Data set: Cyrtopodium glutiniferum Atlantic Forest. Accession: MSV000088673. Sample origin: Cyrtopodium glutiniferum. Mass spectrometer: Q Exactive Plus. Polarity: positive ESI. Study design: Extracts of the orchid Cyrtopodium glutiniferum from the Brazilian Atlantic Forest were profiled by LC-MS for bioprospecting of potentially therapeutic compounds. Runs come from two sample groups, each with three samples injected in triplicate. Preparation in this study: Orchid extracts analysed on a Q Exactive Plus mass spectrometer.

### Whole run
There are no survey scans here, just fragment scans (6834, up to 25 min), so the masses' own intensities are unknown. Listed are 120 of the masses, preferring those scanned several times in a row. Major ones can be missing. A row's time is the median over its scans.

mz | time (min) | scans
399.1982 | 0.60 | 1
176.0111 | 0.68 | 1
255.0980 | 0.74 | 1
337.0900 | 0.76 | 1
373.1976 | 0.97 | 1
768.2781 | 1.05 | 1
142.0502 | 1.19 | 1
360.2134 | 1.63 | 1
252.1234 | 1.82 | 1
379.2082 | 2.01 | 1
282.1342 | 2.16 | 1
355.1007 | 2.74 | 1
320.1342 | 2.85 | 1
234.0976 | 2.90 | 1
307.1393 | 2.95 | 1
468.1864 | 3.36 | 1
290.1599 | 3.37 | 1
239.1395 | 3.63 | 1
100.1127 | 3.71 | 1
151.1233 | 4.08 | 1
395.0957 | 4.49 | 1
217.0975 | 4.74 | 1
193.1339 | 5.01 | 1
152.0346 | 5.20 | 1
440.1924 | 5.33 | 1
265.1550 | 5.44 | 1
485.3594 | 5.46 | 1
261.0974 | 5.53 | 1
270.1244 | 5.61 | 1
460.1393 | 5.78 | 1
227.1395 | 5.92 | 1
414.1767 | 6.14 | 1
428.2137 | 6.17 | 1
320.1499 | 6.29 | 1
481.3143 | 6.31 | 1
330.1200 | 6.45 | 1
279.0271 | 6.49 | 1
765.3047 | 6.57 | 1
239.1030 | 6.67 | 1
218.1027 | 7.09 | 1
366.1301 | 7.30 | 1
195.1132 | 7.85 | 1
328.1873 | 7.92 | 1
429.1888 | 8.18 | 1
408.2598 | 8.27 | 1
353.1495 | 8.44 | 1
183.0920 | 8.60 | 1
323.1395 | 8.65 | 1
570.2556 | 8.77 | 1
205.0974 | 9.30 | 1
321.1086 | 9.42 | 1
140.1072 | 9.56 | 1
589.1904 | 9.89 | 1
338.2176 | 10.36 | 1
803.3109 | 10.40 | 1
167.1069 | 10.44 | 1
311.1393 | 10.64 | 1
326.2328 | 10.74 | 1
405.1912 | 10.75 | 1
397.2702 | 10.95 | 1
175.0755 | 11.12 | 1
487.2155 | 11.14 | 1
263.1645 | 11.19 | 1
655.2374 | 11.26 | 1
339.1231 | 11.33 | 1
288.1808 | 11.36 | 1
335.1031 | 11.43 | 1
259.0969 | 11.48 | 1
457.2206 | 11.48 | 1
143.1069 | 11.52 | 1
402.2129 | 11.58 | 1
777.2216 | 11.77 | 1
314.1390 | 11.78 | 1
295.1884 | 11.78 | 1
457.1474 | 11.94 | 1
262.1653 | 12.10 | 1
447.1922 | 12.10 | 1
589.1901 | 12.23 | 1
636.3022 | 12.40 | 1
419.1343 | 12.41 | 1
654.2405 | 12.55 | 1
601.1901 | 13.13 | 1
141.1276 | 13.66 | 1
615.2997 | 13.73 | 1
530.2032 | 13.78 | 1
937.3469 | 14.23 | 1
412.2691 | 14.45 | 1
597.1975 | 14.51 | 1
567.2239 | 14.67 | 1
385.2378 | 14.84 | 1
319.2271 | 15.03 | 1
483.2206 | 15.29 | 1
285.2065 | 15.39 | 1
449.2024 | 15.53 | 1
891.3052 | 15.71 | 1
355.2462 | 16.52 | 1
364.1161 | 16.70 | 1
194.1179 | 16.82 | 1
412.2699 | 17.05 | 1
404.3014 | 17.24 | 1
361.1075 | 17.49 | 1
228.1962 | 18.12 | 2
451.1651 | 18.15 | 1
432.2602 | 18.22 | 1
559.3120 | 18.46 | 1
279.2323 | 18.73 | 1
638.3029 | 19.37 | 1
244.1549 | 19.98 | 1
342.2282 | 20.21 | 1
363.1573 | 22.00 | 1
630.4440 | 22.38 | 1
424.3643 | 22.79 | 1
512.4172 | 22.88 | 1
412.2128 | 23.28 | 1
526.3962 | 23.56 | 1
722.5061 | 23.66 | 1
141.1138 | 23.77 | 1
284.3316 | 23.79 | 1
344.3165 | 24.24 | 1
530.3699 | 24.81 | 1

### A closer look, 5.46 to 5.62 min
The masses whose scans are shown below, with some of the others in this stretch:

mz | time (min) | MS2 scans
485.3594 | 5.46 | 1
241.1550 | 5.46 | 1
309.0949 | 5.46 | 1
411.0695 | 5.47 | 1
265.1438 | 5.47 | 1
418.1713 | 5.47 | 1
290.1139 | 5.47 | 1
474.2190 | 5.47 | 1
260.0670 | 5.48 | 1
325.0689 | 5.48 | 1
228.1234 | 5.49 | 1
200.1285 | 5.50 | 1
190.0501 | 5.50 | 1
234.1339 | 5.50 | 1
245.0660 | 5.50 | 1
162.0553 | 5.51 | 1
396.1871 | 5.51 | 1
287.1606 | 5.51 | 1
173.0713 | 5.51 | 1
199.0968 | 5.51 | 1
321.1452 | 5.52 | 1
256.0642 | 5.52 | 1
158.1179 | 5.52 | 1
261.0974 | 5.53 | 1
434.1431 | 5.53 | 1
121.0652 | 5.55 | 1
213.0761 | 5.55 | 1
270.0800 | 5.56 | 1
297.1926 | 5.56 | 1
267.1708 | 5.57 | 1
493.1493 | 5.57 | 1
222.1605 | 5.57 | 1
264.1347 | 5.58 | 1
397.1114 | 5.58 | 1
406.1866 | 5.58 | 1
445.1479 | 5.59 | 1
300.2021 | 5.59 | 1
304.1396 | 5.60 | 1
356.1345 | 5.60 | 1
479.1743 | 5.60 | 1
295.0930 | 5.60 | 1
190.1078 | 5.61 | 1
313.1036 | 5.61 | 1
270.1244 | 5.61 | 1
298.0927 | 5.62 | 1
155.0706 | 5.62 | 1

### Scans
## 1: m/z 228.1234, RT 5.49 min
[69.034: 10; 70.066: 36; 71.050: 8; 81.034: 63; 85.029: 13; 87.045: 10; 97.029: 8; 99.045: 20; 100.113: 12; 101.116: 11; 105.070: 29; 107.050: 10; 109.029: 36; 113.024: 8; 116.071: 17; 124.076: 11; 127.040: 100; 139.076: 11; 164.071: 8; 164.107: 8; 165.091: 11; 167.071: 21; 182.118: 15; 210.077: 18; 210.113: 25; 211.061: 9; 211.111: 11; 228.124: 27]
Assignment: C11H18NO4+; most likely C11H17NO4 as [M+H]+. No structure assigned. (p = 0.83).
Peak assignments:
m/z 69.034 C4H5O+
m/z 70.066 C4H8N+
m/z 71.050 C4H7O+
m/z 81.034 C5H5O+
m/z 85.029 C4H5O2+
m/z 87.045 C4H7O2+
m/z 97.029 C5H5O2+
m/z 99.045 C5H7O2+
m/z 100.113 C6H14N+
m/z 105.070 C8H9+
m/z 107.050 C7H7O+
m/z 109.029 C6H5O2+
m/z 113.024 C5H5O3+
m/z 116.071 C5H10NO2+
m/z 124.076 C7H10NO+
m/z 127.040 C6H7O3+
m/z 139.076 C8H11O2+
m/z 164.071 C9H10NO2+
m/z 164.107 C10H14NO+
m/z 165.091 C10H13O2+
m/z 167.071 C9H11O3+
m/z 182.118 C10H16NO2+
m/z 210.113 C11H16NO3+
m/z 228.124 C11H18NO4+ (precursor)

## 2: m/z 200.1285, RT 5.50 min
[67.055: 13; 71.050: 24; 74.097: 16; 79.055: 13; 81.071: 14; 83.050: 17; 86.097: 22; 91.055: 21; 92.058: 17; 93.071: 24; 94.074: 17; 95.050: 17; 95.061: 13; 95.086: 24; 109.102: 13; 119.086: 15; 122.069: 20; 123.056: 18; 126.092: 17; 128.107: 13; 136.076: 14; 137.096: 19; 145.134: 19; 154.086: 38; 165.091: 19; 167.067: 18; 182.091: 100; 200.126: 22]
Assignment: The ion is C10H18NO3+. (p = 0.96).
Peak assignments:
m/z 67.055 C5H7+
m/z 71.050 C4H7O+
m/z 79.055 C6H7+
m/z 81.071 C6H9+
m/z 83.050 C5H7O+
m/z 91.055 C7H7+
m/z 93.071 C7H9+
m/z 95.050 C6H7O+
m/z 95.086 C7H11+
m/z 109.102 C8H13+
m/z 119.086 C9H11+
m/z 137.096 C9H13O+
m/z 154.086 C8H12NO2+
m/z 165.091 C10H13O2+

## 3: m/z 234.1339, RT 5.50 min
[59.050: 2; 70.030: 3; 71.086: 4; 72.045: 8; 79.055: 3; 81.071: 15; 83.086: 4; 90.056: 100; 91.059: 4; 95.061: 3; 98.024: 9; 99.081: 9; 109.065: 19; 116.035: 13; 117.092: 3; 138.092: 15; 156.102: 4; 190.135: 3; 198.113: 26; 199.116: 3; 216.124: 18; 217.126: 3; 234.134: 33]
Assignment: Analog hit: pantothenic acid | CC(C)(CO)C(O)C(=O)NCCC(=O)O | [M+H]+ | delta +14.0157 | +CH2. So [M+H]+ of C10H19NO5. Most simply one more CH2 (methylated form or homolog), position undetermined. The scaffold is a hypothesis.
Peak assignments:
m/z 59.050 C3H7O+
m/z 70.030 C3H4NO+
m/z 71.086 C5H11+
m/z 72.045 C3H6NO+
m/z 79.055 C6H7+
m/z 81.071 C6H9+
m/z 83.086 C6H11+
m/z 90.056 C3H8NO2+
m/z 98.024 C4H4NO2+
m/z 99.081 C6H11O+
m/z 109.065 C7H9O+
m/z 116.035 C4H6NO3+
m/z 117.092 C6H13O2+
m/z 138.092 C8H12NO+
m/z 156.102 C8H14NO2+
m/z 198.113 C10H16NO3+
m/z 216.124 C10H18NO4+
m/z 234.134 C10H20NO5+ (precursor)

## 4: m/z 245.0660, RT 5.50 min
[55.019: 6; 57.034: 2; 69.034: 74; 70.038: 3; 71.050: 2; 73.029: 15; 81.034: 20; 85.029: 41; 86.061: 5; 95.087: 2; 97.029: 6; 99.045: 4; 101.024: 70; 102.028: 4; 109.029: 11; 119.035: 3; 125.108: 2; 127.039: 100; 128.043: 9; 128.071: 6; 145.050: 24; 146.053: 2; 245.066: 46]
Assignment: The ion is C10H13O7+. (p = 0.99).
Ranked candidates for C10H16O9 [M+H-2H2O]+:
O=C(O)CCC(=O)OCC1OC(O)C(O)C(O)C1O, p=16%
not listed, p=84%
Peak assignments:
m/z 55.019 C3H3O+
m/z 69.034 C4H5O+
m/z 73.029 C3H5O2+
m/z 81.034 C5H5O+
m/z 85.029 C4H5O2+
m/z 97.029 C5H5O2+
m/z 101.024 C4H5O3+
m/z 109.029 C6H5O2+
m/z 127.039 C6H7O3+
m/z 145.050 C6H9O4+
m/z 245.066 C10H13O7+ (precursor)

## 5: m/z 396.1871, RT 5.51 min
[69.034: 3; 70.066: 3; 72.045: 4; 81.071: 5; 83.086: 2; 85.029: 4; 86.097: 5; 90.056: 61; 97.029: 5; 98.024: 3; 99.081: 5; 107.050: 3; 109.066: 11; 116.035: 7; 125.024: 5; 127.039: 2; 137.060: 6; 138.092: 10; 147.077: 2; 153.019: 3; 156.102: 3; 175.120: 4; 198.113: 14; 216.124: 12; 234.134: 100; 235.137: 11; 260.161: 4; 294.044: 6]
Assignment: C16H30NO10+; most likely C16H29NO10 as [M+H]+. No structure assigned. (p = 0.96). Class: Fatty Acyls.
Peak assignments:
m/z 81.071 C6H9+
m/z 85.029 C4H5O2+
m/z 86.097 C5H12N+
m/z 90.056 C3H8NO2+
m/z 97.029 C5H5O2+
m/z 99.081 C6H11O+
m/z 109.066 C7H9O+
m/z 116.035 C4H6NO3+
m/z 125.024 C6H5O3+
m/z 137.060 C8H9O2+
m/z 138.092 C8H12NO+
m/z 198.113 C10H16NO3+
m/z 216.124 C10H18NO4+
m/z 234.134 C10H20NO5+

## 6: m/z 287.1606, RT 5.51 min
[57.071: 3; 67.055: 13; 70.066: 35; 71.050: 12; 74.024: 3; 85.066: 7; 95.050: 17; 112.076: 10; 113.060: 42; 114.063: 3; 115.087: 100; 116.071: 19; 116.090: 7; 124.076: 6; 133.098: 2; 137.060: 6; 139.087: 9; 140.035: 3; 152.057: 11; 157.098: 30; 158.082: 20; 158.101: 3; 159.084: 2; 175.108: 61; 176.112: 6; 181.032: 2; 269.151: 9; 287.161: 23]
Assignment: C13H23N2O5+; most likely C13H22N2O5 as [M+H]+. No structure assigned. (p = 0.95). Class: Carboxylic acids and derivatives.
Ranked candidates for C13H22N2O5 [M+H]+:
CC(=O)NC(CCCNC(=O)C=C(C)CCO)C(=O)O (in silico), p=16%
CC(=O)CCCC(=O)NCCCC(NC(C)=O)C(=O)O (in silico), p=3%
not listed, p=81%
Peak assignments:
m/z 67.055 C5H7+
m/z 70.066 C4H8N+
m/z 71.050 C4H7O+
m/z 85.066 C5H9O+
m/z 95.050 C6H7O+
m/z 112.076 C6H10NO+
m/z 113.060 C6H9O2+
m/z 115.087 C5H11N2O+
m/z 116.071 C5H10NO2+
m/z 124.076 C7H10NO+
m/z 137.060 C8H9O2+
m/z 139.087 C7H11N2O+
m/z 157.098 C7H13N2O2+
m/z 158.082 C7H12NO3+
m/z 175.108 C7H15N2O3+
m/z 269.151 C13H21N2O4+
m/z 287.161 C13H23N2O5+ (precursor)

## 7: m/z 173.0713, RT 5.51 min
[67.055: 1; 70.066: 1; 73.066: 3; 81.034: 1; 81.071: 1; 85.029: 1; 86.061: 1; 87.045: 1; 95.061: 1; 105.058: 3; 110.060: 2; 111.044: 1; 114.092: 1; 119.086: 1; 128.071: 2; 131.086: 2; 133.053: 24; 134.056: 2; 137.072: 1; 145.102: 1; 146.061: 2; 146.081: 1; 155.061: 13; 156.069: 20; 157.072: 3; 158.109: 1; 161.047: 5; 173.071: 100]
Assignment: The ion is C10H9N2O+. (p = 1.00).
Peak assignments:
m/z 81.034 C5H5O+
m/z 105.058 C7H7N+•
m/z 133.053 C8H7NO+•
m/z 146.061 C9H8NO+
m/z 155.061 C10H7N2+
m/z 156.069 C10H8N2+•
m/z 173.071 C10H9N2O+ (precursor)

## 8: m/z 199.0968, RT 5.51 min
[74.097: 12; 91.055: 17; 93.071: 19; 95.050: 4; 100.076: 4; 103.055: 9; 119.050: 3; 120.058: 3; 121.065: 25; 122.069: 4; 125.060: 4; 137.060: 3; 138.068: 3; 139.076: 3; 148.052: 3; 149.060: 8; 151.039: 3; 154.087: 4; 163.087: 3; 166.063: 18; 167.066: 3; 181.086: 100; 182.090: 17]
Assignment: C10H15O4+; most likely C10H14O4 as [M+H]+. No structure assigned. (p = 0.97). Class: Phenols.
Peak assignments:
m/z 91.055 C7H7+
m/z 93.071 C7H9+
m/z 103.055 C8H7+
m/z 121.065 C8H9O+
m/z 149.060 C9H9O2+
m/z 166.063 C9H10O3+•
m/z 181.086 C10H13O3+

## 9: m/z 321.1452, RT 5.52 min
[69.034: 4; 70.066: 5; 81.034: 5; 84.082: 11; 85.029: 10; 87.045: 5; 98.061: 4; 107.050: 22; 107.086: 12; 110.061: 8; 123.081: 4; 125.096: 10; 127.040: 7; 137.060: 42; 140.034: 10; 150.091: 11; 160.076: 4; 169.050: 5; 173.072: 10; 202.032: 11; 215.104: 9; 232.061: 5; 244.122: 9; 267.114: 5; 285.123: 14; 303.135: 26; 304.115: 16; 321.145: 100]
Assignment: The ion is C16H21N2O5+. (p = 0.99).
Peak assignments:
m/z 69.034 C4H5O+
m/z 70.066 C4H8N+
m/z 81.034 C5H5O+
m/z 84.082 C5H10N+
m/z 85.029 C4H5O2+
m/z 87.045 C4H7O2+
m/z 98.061 C5H8NO+
m/z 107.050 C7H7O+
m/z 107.086 C8H11+
m/z 110.061 C6H8NO+
m/z 123.081 C8H11O+
m/z 125.096 C8H13O+
m/z 127.040 C6H7O3+
m/z 137.060 C8H9O2+
m/z 140.034 C6H6NO3+
m/z 150.091 C9H12NO+
m/z 160.076 C10H10NO+
m/z 169.050 C8H9O4+
m/z 173.072 C10H9N2O+
m/z 215.104 C9H15N2O4+
m/z 232.061 C12H10NO4+
m/z 244.122 C14H16N2O2+•
m/z 267.114 C16H15N2O2+
m/z 303.135 C16H19N2O4+
m/z 321.145 C16H21N2O5+ (precursor)

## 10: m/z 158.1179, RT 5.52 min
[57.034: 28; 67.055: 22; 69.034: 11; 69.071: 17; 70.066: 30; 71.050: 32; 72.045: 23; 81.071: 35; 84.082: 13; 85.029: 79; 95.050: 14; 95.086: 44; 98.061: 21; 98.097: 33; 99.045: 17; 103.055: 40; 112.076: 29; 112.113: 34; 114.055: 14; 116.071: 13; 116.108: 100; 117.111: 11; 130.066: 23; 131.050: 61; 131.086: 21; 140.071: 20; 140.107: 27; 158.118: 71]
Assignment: C8H16NO2+; most likely C8H15NO2 as [M+H]+. No structure assigned. (p = 0.84).
Peak assignments:
m/z 57.034 C3H5O+
m/z 67.055 C5H7+
m/z 69.034 C4H5O+
m/z 69.071 C5H9+
m/z 70.066 C4H8N+
m/z 71.050 C4H7O+
m/z 72.045 C3H6NO+
m/z 81.071 C6H9+
m/z 84.082 C5H10N+
m/z 85.029 C4H5O2+
m/z 95.050 C6H7O+
m/z 95.086 C7H11+
m/z 98.061 C5H8NO+
m/z 98.097 C6H12N+
m/z 99.045 C5H7O2+
m/z 112.076 C6H10NO+
m/z 112.113 C7H14N+
m/z 114.055 C5H8NO2+
m/z 116.071 C5H10NO2+
m/z 116.108 C6H14NO+
m/z 140.107 C8H14NO+
m/z 158.118 C8H16NO2+ (precursor)

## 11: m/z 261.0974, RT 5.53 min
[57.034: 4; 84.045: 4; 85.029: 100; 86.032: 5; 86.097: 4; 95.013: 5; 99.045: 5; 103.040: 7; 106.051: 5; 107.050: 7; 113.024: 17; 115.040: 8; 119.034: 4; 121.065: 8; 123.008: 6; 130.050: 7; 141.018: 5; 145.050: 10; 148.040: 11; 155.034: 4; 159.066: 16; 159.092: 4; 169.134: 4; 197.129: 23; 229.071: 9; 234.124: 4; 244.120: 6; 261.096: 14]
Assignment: The ion is C11H17O7+. (p = 0.99).
Peak assignments:
m/z 57.034 C3H5O+
m/z 85.029 C4H5O2+
m/z 95.013 C5H3O2+
m/z 99.045 C5H7O2+
m/z 103.040 C4H7O3+
m/z 107.050 C7H7O+
m/z 113.024 C5H5O3+
m/z 115.040 C5H7O3+
m/z 119.034 C4H7O4+
m/z 121.065 C8H9O+
m/z 141.018 C6H5O4+
m/z 145.050 C6H9O4+
m/z 155.034 C7H7O4+
m/z 159.066 C7H11O4+
m/z 229.071 C10H13O6+
m/z 261.096 C11H17O7+ (precursor)

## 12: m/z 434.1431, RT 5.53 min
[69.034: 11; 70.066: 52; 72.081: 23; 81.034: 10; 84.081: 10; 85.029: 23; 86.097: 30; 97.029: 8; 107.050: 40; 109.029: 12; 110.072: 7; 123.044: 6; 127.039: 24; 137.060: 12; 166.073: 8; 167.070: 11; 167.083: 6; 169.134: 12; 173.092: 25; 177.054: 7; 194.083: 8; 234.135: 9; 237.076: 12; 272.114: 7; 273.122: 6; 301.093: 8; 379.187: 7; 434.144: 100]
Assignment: Appears at about the same time as scan 5, and together they fit one molecule, C16H29NO10, as [M+H]+ there and [M+K]+ here. So this ion is probably C16H29KNO10+.
Peak assignments:
m/z 69.034 C4H5O+
m/z 70.066 C4H8N+
m/z 72.081 C4H10N+
m/z 81.034 C5H5O+
m/z 84.081 C5H10N+
m/z 85.029 C4H5O2+
m/z 86.097 C5H12N+
m/z 97.029 C5H5O2+
m/z 107.050 C7H7O+
m/z 109.029 C6H5O2+
m/z 123.044 C7H7O2+
m/z 127.039 C6H7O3+
m/z 137.060 C8H9O2+
m/z 166.073 C5H12NO5+
m/z 167.083 C8H16KO+
m/z 234.135 C10H20NO5+
m/z 272.114 C12H18NO6+
m/z 273.122 C12H19NO6+•
m/z 301.093 C13H17O8+
m/z 434.144 C16H29KNO10+ (precursor)

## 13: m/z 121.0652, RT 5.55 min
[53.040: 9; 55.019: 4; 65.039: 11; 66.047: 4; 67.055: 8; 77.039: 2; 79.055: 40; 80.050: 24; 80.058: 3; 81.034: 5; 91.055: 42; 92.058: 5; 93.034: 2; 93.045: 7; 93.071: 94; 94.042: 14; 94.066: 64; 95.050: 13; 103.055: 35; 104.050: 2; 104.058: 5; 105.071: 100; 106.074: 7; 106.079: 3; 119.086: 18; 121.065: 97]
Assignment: The ion is C8H9O+. (p = 1.00).
Peak assignments:
m/z 53.040 C4H5+
m/z 55.019 C3H3O+
m/z 65.039 C5H5+
m/z 67.055 C5H7+
m/z 79.055 C6H7+
m/z 81.034 C5H5O+
m/z 91.055 C7H7+
m/z 93.071 C7H9+
m/z 94.042 C6H6O+•
m/z 95.050 C6H7O+
m/z 103.055 C8H7+
m/z 121.065 C8H9O+ (precursor)

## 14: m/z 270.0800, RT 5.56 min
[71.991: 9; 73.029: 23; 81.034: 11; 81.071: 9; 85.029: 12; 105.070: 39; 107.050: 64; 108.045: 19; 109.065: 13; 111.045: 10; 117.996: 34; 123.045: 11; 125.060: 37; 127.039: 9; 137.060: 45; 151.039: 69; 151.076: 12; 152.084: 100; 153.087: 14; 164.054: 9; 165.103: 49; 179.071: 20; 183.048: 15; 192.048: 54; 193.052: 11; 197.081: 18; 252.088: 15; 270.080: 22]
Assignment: C12H16NO4S+; most likely C12H15NO4S as [M+H]+. No structure assigned. (p = 0.81).
Peak assignments:
m/z 71.991 C2H2NS+
m/z 73.029 C3H5O2+
m/z 81.034 C5H5O+
m/z 81.071 C6H9+
m/z 85.029 C4H5O2+
m/z 105.070 C8H9+
m/z 107.050 C7H7O+
m/z 108.045 C6H6NO+
m/z 109.065 C7H9O+
m/z 111.045 C6H7O2+
m/z 117.996 C3H4NO2S+
m/z 123.045 C7H7O2+
m/z 125.060 C7H9O2+
m/z 127.039 C6H7O3+
m/z 137.060 C8H9O2+
m/z 151.039 C8H7O3+
m/z 151.076 C9H11O2+
m/z 152.084 C9H12O2+•
m/z 164.054 C9H10NS+
m/z 179.071 C10H11O3+
m/z 183.048 C9H11O2S+
m/z 192.048 C10H10NOS+
m/z 197.081 C10H13O4+
m/z 270.080 C12H16NO4S+ (precursor)

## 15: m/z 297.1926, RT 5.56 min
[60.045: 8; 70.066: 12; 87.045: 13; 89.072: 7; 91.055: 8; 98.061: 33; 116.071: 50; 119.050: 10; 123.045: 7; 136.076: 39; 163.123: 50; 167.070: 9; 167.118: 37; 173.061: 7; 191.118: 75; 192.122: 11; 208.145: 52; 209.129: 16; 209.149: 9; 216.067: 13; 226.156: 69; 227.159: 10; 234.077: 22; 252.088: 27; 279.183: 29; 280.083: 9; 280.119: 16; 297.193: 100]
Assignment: C14H25N4O3+; most likely C14H24N4O3 as [M+H]+. No structure assigned. (p = 0.75).
Peak assignments:
m/z 60.045 C2H6NO+
m/z 70.066 C4H8N+
m/z 87.045 C4H7O2+
m/z 89.072 C3H9N2O+
m/z 91.055 C7H7+
m/z 98.061 C5H8NO+
m/z 116.071 C5H10NO2+
m/z 119.050 C8H7O+
m/z 123.045 C7H7O2+
m/z 136.076 C8H10NO+
m/z 163.123 C10H15N2+
m/z 167.070 C9H11O3+
m/z 167.118 C9H15N2O+
m/z 191.118 C11H15N2O+
m/z 208.145 C11H18N3O+
m/z 209.129 C11H17N2O2+
m/z 226.156 C11H20N3O2+
m/z 279.183 C14H23N4O2+
m/z 297.193 C14H25N4O3+ (precursor)

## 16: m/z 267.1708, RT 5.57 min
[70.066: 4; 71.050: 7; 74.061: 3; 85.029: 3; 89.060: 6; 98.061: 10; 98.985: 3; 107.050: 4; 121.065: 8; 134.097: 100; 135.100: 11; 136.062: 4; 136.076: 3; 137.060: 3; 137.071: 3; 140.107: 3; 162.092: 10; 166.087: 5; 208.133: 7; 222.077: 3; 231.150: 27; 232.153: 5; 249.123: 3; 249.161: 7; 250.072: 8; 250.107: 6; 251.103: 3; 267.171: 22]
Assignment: C14H23N2O3+; most likely C14H22N2O3 as [M+H]+. No structure assigned. (p = 0.84).
Peak assignments:
m/z 71.050 C4H7O+
m/z 98.061 C5H8NO+
m/z 121.065 C8H9O+
m/z 134.097 C9H12N+
m/z 162.092 C10H12NO+
m/z 166.087 C9H12NO2+
m/z 208.133 C12H18NO2+
m/z 231.150 C14H19N2O+
m/z 249.161 C14H21N2O2+
m/z 267.171 C14H23N2O3+ (precursor)

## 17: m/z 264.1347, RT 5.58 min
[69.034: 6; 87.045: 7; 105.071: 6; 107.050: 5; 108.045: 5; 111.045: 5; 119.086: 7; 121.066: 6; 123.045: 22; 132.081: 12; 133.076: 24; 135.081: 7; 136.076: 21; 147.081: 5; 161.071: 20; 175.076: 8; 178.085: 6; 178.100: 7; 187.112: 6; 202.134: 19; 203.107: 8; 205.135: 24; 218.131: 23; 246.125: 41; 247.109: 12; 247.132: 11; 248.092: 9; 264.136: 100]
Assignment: C13H18N3O3+; most likely C13H17N3O3 as [M+H]+. No structure assigned. (p = 0.73).
Peak assignments:
m/z 69.034 C4H5O+
m/z 87.045 C4H7O2+
m/z 105.071 C8H9+
m/z 107.050 C7H7O+
m/z 108.045 C6H6NO+
m/z 111.045 C6H7O2+
m/z 119.086 C9H11+
m/z 121.066 C8H9O+
m/z 123.045 C7H7O2+
m/z 132.081 C9H10N+
m/z 133.076 C8H9N2+
m/z 136.076 C8H10NO+
m/z 147.081 C10H11O+
m/z 161.071 C9H9N2O+
m/z 175.076 C11H11O2+
m/z 178.100 C11H14O2+•
m/z 202.134 C12H16N3+
m/z 203.107 C11H13N3O+•
m/z 205.135 C12H17N2O+
m/z 246.125 C13H16N3O2+
m/z 247.109 C13H15N2O3+
m/z 247.132 C13H17N3O2+•
m/z 264.136 C13H18N3O3+ (precursor)

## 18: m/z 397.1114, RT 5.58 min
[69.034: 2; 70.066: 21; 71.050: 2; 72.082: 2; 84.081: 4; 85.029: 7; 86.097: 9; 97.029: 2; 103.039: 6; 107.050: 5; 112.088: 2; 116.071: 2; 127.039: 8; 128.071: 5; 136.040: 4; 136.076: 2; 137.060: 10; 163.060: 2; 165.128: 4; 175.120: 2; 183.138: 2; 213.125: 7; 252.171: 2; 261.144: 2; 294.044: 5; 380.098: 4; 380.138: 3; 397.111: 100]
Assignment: Low-mass fragments fit 165.128 C11H17O+, 136.076 C8H10NO+, 136.040 C7H6NO2+, 128.071 C6H10NO2+, 116.071 C5H10NO2+, 112.088 C5H10N3+, 107.050 C7H7O+, 103.039 C4H7O3+, 97.029 C5H5O2+, 86.097 C5H12N+, 85.029 C4H5O2+, 84.081 C5H10N+, 72.082 C4H10N+, 71.050 C4H7O+, 69.034 C4H5O+. Often a marker: 86.097 (leucine or isoleucine immonium), 84.081 (lysine or pipecolate immonium); isomers are possible.

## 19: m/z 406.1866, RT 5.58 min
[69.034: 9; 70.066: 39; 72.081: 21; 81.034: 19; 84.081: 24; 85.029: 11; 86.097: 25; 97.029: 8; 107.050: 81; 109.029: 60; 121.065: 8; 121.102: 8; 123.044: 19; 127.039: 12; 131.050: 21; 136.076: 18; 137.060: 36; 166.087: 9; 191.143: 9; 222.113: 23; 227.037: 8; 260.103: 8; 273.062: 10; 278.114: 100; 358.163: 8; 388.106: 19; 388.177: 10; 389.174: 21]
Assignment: Low-mass fragments fit 166.087 C9H12NO2+, 136.076 C8H10NO+, 127.039 C6H7O3+, 123.044 C7H7O2+, 121.102 C9H13+, 121.065 C8H9O+, 109.029 C6H5O2+, 107.050 C7H7O+, 97.029 C5H5O2+, 86.097 C5H12N+, 85.029 C4H5O2+, 84.081 C5H10N+, 81.034 C5H5O+, 72.081 C4H10N+, 70.066 C4H8N+, 69.034 C4H5O+. Often a marker: 136.076 (tyrosine immonium), 86.097 (leucine or isoleucine immonium), 84.081 (lysine or pipecolate immonium); isomers are possible.

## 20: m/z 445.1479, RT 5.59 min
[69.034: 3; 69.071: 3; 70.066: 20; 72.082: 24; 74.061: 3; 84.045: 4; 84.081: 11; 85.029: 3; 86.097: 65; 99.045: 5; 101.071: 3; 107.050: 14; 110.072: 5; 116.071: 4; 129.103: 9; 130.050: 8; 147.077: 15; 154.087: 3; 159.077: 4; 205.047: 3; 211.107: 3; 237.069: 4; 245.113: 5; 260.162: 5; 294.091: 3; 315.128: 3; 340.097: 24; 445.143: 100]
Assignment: Low-mass fragments fit 147.077 C5H11N2O3+, 130.050 C5H8NO3+, 129.103 C6H13N2O+, 116.071 C5H10NO2+, 110.072 C5H8N3+, 107.050 C7H7O+, 99.045 C5H7O2+, 86.097 C5H12N+, 85.029 C4H5O2+, 84.081 C5H10N+, 84.045 C4H6NO+, 69.071 C5H9+. Often a marker: 86.097 (leucine or isoleucine immonium), 84.081 (lysine or pipecolate immonium); isomers are possible.

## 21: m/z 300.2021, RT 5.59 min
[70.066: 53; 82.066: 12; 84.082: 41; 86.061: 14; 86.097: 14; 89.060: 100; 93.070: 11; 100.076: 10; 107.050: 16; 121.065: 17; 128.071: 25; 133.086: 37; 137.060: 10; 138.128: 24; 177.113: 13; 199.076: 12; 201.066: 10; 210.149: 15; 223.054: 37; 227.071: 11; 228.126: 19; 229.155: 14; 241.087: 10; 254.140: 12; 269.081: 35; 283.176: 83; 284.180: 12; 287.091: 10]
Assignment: The ion is C12H30NO7+. Another ion of the same compound would help confirm this. (p = 0.92).
Peak assignments:
m/z 89.060 C4H9O2+
m/z 93.070 C7H9+
m/z 107.050 C7H7O+
m/z 121.065 C8H9O+
m/z 133.086 C6H13O3+
m/z 137.060 C8H9O2+
m/z 210.149 C12H20NO2+
m/z 283.176 C12H27O7+

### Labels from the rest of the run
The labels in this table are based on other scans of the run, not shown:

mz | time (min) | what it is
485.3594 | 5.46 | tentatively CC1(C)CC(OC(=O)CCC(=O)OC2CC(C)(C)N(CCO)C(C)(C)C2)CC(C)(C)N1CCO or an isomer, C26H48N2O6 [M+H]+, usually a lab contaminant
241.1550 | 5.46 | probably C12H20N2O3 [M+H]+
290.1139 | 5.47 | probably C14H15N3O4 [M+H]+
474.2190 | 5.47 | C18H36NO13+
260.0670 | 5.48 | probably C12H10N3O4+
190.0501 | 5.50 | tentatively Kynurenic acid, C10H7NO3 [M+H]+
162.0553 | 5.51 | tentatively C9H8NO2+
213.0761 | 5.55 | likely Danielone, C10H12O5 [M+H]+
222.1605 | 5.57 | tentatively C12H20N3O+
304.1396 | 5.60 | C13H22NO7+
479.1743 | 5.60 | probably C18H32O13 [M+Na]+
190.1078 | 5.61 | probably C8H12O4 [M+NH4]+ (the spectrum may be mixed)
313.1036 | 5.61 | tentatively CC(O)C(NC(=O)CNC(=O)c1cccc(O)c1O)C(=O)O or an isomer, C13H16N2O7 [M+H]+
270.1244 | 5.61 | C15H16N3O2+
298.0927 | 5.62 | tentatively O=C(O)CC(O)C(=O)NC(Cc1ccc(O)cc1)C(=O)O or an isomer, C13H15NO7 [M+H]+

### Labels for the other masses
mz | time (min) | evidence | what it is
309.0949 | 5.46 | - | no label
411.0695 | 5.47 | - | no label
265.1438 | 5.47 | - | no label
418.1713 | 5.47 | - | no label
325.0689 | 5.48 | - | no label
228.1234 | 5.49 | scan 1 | probably C11H17NO4 [M+H]+
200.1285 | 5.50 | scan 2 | C10H18NO3+
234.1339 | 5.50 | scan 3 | probably C10H19NO5 [M+H]+
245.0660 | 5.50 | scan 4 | C10H13O7+
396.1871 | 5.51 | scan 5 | probably C16H29NO10 [M+H]+
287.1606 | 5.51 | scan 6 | probably C13H22N2O5 [M+H]+
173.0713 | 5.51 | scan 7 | C10H9N2O+
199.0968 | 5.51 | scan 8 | probably C10H14O4 [M+H]+
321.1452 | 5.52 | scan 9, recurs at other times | C16H21N2O5+ (perhaps background, or a peak's tail)
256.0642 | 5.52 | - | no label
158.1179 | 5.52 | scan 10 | probably C8H15NO2 [M+H]+
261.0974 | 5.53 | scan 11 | C11H17O7+
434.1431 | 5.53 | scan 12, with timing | probably [M+K]+ of the molecule that gives 396.1871 (C16H29NO10)
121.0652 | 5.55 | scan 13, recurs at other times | C8H9O+ (perhaps background, or a peak's tail)
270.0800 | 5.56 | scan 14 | probably C12H15NO4S [M+H]+
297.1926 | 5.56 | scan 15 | probably C14H24N4O3 [M+H]+
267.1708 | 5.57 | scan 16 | probably C14H22N2O3 [M+H]+
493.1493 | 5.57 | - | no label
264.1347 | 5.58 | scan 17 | probably C13H17N3O3 [M+H]+
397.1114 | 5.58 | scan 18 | no label
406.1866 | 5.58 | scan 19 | no label
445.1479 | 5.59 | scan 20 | no label
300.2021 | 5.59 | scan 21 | probably C12H30NO7+
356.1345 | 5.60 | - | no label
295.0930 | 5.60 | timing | probably [M+H-H2O]+ of the molecule that gives 313.1036 (tentatively CC(O)C(NC(=O)CNC(=O)c1cccc(O)c1O)C(=O)O or an isomer)
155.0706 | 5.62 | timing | probably [M+H-H2O]+ of the molecule that gives 190.1078 (C8H12O4)

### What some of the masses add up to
- At 5.51 min, 2 masses probably come from one molecule, C16H29NO10: 396.1871 [M+H]+ and 434.1431 [M+K]+.
- At 5.61 min, 2 masses probably come from one molecule, C8H12O4: 190.1078 [M+NH4]+ and 155.0706 [M+H-H2O]+.
- At 5.61 min, 2 masses probably come from one molecule, tentatively CC(O)C(NC(=O)CNC(=O)c1cccc(O)c1O)C(=O)O or an isomer (C13H16N2O7): 313.1036 [M+H]+ and 295.0930 [M+H-H2O]+.